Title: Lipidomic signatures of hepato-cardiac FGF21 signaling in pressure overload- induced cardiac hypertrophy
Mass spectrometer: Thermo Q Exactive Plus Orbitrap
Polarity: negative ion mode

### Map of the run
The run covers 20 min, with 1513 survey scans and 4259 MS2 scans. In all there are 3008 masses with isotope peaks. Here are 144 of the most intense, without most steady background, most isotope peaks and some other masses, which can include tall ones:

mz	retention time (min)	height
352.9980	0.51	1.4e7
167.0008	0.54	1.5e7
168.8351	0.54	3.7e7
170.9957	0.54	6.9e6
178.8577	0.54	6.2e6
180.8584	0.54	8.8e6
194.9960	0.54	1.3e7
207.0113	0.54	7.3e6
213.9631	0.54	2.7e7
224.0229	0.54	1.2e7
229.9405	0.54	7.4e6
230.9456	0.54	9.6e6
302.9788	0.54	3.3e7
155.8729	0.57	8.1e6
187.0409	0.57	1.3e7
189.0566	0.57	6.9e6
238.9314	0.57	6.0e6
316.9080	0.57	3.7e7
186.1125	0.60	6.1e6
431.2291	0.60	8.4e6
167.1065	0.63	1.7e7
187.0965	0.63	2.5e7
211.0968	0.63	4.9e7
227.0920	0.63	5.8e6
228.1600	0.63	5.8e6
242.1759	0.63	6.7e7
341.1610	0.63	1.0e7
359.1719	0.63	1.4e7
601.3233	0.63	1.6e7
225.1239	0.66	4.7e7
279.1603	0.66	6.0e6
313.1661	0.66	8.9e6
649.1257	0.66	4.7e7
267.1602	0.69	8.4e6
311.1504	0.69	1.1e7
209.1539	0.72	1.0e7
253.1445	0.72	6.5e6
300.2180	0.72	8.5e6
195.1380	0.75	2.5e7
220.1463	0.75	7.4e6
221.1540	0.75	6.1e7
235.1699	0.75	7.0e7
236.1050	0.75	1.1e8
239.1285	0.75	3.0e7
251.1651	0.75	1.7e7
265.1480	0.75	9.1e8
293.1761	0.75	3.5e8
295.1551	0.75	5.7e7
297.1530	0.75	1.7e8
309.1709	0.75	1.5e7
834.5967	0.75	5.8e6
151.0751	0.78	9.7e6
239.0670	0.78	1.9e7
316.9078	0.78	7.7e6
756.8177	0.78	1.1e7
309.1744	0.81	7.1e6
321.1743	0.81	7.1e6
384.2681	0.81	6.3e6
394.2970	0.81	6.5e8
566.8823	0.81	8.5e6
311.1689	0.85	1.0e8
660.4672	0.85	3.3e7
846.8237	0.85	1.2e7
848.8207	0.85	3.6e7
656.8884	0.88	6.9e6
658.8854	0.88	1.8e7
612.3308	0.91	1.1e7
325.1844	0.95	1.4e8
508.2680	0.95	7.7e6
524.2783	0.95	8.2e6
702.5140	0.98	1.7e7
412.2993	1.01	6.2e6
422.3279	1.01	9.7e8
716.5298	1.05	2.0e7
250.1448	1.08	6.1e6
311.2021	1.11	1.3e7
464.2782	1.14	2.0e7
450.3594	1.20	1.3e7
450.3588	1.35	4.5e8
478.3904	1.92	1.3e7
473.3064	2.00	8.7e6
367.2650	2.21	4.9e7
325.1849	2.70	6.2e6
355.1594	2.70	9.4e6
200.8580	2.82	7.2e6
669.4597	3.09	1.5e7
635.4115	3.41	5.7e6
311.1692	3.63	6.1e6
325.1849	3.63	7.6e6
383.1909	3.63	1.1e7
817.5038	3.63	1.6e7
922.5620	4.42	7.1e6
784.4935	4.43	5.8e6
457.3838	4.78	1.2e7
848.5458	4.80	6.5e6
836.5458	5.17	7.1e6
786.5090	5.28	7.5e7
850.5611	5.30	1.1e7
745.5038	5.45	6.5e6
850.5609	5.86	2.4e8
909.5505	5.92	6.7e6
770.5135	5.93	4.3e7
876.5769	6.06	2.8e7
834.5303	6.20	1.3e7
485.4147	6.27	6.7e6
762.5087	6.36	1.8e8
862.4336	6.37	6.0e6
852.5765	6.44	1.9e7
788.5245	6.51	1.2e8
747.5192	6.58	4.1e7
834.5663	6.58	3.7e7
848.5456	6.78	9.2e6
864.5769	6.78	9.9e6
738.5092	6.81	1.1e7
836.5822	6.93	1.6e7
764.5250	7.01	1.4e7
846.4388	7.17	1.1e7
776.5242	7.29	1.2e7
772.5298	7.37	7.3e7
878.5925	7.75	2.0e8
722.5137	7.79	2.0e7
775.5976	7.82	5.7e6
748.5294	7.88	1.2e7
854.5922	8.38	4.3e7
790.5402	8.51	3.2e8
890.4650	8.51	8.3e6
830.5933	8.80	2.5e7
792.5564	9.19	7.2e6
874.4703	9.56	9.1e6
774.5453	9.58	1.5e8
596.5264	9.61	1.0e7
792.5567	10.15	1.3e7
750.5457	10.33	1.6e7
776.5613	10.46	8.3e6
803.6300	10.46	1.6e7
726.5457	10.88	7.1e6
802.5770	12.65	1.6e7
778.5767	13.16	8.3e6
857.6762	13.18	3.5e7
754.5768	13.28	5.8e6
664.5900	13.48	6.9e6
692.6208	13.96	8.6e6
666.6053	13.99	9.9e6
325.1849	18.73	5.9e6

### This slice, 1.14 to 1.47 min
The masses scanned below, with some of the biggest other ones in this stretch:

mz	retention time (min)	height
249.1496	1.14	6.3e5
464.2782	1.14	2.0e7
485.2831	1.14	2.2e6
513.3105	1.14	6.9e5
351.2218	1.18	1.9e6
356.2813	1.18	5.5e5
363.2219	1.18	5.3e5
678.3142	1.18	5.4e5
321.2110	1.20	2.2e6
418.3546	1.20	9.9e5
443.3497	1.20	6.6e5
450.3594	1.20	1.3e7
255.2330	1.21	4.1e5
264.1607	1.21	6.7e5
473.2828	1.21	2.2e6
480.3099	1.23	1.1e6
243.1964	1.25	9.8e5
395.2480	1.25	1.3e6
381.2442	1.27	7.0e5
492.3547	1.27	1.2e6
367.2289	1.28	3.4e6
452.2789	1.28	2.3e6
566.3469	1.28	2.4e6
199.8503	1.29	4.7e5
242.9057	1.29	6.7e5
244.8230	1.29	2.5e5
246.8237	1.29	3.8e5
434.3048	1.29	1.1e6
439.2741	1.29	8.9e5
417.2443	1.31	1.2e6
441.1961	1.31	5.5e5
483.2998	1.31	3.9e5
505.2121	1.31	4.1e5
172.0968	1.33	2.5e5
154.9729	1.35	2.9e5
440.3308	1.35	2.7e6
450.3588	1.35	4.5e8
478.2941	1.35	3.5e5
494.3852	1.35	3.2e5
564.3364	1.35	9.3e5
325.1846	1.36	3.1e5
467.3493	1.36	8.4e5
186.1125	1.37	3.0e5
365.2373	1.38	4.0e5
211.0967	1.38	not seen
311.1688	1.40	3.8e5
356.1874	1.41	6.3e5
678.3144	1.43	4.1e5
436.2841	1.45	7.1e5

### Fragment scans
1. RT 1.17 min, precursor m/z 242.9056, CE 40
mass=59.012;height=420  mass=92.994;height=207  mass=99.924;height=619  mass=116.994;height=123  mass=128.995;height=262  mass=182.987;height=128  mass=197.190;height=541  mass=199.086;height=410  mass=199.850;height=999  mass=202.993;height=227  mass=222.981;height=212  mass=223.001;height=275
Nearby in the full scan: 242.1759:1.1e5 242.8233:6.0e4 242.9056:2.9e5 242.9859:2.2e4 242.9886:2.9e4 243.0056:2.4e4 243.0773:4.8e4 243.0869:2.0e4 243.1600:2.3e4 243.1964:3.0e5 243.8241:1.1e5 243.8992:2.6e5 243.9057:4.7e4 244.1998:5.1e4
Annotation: Reads as inorganic or metal-containing ion. This scan alone may not settle the call. The spectrum may be mixed.

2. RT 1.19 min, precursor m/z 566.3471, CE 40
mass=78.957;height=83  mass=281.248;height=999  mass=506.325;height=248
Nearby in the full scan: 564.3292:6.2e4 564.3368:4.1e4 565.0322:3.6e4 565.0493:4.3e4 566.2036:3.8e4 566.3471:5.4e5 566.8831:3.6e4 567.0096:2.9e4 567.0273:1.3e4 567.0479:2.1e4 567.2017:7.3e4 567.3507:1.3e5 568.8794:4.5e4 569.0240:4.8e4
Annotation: Level 3: LPC 18:1 | C26H52NO7P | [M+HCOO]-.
Assigned peaks:
  281.248: C18H33O2-
  506.325: C25H49NO7P- loss of C2H4O2

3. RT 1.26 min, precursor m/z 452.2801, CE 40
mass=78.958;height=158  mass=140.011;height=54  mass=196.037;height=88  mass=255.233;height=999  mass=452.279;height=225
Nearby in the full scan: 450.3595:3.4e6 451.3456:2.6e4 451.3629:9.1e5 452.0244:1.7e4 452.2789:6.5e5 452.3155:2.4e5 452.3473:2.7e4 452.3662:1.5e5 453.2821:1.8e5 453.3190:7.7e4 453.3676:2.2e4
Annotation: LPE 16:0, C21H44NO7P, [M-H]-; lysophosphatidylethanolamine by its class-specific fragments.
Assigned peaks:
  140.011: C2H7NO4P-
  196.037: C5H11NO5P-
  255.233: C16H31O2-
  452.279: C21H43NO7P- (precursor)

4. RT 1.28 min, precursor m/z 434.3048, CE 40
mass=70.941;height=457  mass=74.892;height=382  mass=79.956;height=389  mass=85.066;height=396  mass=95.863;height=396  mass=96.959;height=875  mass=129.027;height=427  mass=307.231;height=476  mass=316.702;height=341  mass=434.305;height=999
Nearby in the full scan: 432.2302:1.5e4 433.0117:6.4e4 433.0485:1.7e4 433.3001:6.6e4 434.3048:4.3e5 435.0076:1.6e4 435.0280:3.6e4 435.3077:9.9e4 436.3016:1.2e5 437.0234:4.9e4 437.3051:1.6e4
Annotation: Tentative composition C22H45NO5P-. This ion alone may not settle the call. Much of the strong signal is not assigned to this ion.

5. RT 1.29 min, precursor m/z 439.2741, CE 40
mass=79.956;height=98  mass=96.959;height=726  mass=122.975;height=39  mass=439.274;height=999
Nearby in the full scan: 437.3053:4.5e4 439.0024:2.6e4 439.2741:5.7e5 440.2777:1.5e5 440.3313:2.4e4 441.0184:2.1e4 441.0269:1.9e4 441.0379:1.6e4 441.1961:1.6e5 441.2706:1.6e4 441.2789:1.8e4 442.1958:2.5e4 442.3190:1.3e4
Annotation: Tentative composition C21H43O7S-.

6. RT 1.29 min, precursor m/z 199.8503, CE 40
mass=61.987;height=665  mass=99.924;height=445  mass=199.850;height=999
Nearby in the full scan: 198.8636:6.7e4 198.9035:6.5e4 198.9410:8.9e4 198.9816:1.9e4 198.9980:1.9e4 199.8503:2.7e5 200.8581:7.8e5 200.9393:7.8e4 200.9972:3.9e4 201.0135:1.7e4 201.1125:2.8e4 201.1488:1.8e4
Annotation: Reads as inorganic or metal-containing ion.

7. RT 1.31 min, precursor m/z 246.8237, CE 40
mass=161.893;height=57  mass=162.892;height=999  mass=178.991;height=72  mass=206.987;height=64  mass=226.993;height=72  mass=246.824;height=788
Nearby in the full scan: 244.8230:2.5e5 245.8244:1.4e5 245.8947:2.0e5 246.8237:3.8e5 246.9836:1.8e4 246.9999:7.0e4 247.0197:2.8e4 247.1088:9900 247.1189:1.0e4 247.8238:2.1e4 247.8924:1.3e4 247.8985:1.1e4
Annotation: Reads as inorganic or metal-containing ion.

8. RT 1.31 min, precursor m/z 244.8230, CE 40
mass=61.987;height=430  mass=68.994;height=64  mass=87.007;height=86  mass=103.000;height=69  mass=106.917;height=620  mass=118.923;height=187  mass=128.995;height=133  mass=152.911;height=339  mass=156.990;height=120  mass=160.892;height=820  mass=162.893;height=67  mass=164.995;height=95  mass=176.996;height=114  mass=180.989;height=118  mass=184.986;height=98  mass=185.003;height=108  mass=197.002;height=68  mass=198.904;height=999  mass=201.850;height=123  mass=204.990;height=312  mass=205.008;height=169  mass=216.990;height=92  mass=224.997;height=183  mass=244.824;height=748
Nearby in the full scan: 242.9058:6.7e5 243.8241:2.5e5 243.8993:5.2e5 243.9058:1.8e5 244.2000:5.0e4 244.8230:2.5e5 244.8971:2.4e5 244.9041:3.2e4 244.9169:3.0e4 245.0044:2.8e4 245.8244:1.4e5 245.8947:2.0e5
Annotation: Reads as inorganic or metal-containing ion. The spectrum may be mixed.

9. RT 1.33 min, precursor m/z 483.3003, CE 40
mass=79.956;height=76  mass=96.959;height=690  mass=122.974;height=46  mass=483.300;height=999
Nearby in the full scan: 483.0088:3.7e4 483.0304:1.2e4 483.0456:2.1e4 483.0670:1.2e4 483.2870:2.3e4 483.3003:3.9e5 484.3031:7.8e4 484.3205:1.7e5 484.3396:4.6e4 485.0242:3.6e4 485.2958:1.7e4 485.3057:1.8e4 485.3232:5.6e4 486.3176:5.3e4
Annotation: Tentative composition C23H47O8S-.

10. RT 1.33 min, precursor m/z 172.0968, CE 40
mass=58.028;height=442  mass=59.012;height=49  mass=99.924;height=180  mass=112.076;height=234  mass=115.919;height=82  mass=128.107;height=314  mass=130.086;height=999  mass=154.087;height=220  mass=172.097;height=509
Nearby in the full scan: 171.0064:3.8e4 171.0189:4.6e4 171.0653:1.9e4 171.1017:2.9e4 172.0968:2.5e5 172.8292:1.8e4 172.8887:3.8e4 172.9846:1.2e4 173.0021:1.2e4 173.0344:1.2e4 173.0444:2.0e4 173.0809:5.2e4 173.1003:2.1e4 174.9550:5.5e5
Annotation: The ion is C8H14NO3-.

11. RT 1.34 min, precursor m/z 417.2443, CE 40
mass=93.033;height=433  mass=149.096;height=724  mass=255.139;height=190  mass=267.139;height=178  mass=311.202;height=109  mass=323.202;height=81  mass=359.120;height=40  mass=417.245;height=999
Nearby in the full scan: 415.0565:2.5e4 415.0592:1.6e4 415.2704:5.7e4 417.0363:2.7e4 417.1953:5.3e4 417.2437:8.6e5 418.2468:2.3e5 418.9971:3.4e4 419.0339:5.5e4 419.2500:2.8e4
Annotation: No formula scored well. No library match.

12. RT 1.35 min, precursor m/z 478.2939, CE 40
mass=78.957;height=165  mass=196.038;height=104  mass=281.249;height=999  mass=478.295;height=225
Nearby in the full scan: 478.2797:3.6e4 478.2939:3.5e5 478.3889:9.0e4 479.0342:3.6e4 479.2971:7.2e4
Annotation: Lipid: LPE 18:1 (C23H46NO7P, [M-H]-).
Assigned peaks:
  196.038: C5H11NO5P-
  281.249: C18H33O2-
  478.295: C23H45NO7P- (precursor)

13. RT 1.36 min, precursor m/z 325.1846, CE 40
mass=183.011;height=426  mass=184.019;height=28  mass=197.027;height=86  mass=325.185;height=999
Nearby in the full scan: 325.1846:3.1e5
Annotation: Tentatively 4-dodecan-6-ylbenzenesulfonic acid, CCCCCCC(CCCCC)c1ccc(S(=O)(=O)O)cc1 or a related isomer (C18H30O3S, [M-H]-). Likely class: Benzene and substituted derivatives.
Assigned peaks:
  183.011: C8H7O3S-
  197.027: C9H9O3S-
  325.185: C18H29O3S- (precursor)

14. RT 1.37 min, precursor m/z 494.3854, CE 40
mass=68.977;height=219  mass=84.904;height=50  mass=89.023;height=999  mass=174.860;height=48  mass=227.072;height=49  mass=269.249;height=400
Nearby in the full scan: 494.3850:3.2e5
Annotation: The ion is C29H52NO5-.

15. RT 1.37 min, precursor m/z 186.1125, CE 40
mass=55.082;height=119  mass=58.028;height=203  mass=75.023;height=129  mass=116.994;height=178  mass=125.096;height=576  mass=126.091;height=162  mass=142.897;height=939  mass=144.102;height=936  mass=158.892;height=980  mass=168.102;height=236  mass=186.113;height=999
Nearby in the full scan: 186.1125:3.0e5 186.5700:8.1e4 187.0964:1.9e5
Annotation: Tentative composition C9H16NO3-.

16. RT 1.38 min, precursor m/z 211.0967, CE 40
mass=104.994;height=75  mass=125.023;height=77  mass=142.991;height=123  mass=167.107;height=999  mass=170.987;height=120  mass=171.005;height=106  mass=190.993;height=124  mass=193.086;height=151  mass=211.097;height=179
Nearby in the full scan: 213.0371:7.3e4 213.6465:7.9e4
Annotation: Precursor loses H2O to 193.086, CO2 to 167.107. No formula scored well. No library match.

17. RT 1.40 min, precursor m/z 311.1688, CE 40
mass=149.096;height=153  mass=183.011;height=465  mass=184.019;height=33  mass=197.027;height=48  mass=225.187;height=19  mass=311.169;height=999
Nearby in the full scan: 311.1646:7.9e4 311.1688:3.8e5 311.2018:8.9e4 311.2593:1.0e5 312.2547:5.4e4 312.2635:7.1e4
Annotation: Likely formula C17H28O3S ([M-H]-, ion C17H27O3S-). Likely class: Benzene and substituted derivatives.
Assigned peaks:
  149.096: C10H13O-
  183.011: C8H7O3S-
  197.027: C9H9O3S-
  311.169: C17H27O3S- (precursor)
Chance of each structure for C17H28O3S [M-H]-:
  0.07 4-undecan-6-ylbenzenesulfonic acid, CCCCCC(CCCCC)c1ccc(S(=O)(=O)O)cc1
  0.04 4-undecan-3-ylbenzenesulfonic acid, CCCCCCCCC(CC)c1ccc(S(=O)(=O)O)cc1
  0.03 C11-LAS, CCCCCCC(CCCC)c1ccc(S(=O)(=O)O)cc1
  0.86 other

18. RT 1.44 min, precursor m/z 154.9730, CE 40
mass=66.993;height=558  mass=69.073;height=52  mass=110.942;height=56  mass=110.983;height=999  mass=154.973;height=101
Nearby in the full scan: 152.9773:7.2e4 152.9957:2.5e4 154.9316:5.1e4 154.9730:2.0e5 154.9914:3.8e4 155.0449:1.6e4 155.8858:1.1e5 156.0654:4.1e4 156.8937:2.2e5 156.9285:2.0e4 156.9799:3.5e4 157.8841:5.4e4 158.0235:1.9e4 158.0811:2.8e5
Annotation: Reads as inorganic or metal-containing ion.

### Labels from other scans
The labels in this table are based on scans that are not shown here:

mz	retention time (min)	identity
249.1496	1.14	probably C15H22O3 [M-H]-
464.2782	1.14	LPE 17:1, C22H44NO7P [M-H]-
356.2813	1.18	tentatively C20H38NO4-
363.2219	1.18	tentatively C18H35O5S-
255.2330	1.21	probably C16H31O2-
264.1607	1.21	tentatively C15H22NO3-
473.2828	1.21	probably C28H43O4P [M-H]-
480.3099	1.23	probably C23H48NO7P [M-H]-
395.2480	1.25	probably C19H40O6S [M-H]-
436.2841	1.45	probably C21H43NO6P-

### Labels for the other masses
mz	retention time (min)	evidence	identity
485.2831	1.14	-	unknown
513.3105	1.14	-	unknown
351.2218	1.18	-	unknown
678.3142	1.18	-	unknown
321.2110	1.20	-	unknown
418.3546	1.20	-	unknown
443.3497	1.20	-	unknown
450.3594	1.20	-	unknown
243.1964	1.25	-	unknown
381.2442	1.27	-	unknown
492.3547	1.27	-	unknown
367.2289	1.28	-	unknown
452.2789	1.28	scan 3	LPE 16:0, C21H44NO7P [M-H]-
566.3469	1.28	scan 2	LPC 18:1, C26H52NO7P [M+HCOO]-
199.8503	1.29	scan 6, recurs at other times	probably an inorganic or metal-containing ion (perhaps background, or a peak's tail)
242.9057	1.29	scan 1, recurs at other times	probably an inorganic or metal-containing ion (perhaps background, or a peak's tail)
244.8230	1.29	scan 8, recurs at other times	probably an inorganic or metal-containing ion (perhaps background, or a peak's tail)
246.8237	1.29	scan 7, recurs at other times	probably an inorganic or metal-containing ion (perhaps background, or a peak's tail)
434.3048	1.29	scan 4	tentatively C22H45NO5P- (the spectrum may be mixed)
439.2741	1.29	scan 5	tentatively C21H43O7S-
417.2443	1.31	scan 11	unknown
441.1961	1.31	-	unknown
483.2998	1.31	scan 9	tentatively C23H47O8S-
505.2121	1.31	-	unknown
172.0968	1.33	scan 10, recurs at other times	probably C8H14NO3- (perhaps background, or a peak's tail)
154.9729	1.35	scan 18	probably an inorganic or metal-containing ion
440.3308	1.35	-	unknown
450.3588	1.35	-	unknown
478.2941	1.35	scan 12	LPE 18:1, C23H46NO7P [M-H]-
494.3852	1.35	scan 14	probably C29H52NO5-
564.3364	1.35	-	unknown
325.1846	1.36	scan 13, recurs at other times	tentatively 4-dodecan-6-ylbenzenesulfonic acid or an isomer, C18H30O3S [M-H]-, usually a lab contaminant (perhaps background, or a peak's tail)
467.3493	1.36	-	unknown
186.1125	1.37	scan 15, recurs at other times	tentatively C9H16NO3- (perhaps background, or a peak's tail)
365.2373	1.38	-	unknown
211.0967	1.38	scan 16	unknown
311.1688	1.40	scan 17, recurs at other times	probably C17H28O3S [M-H]- (perhaps background, or a peak's tail)
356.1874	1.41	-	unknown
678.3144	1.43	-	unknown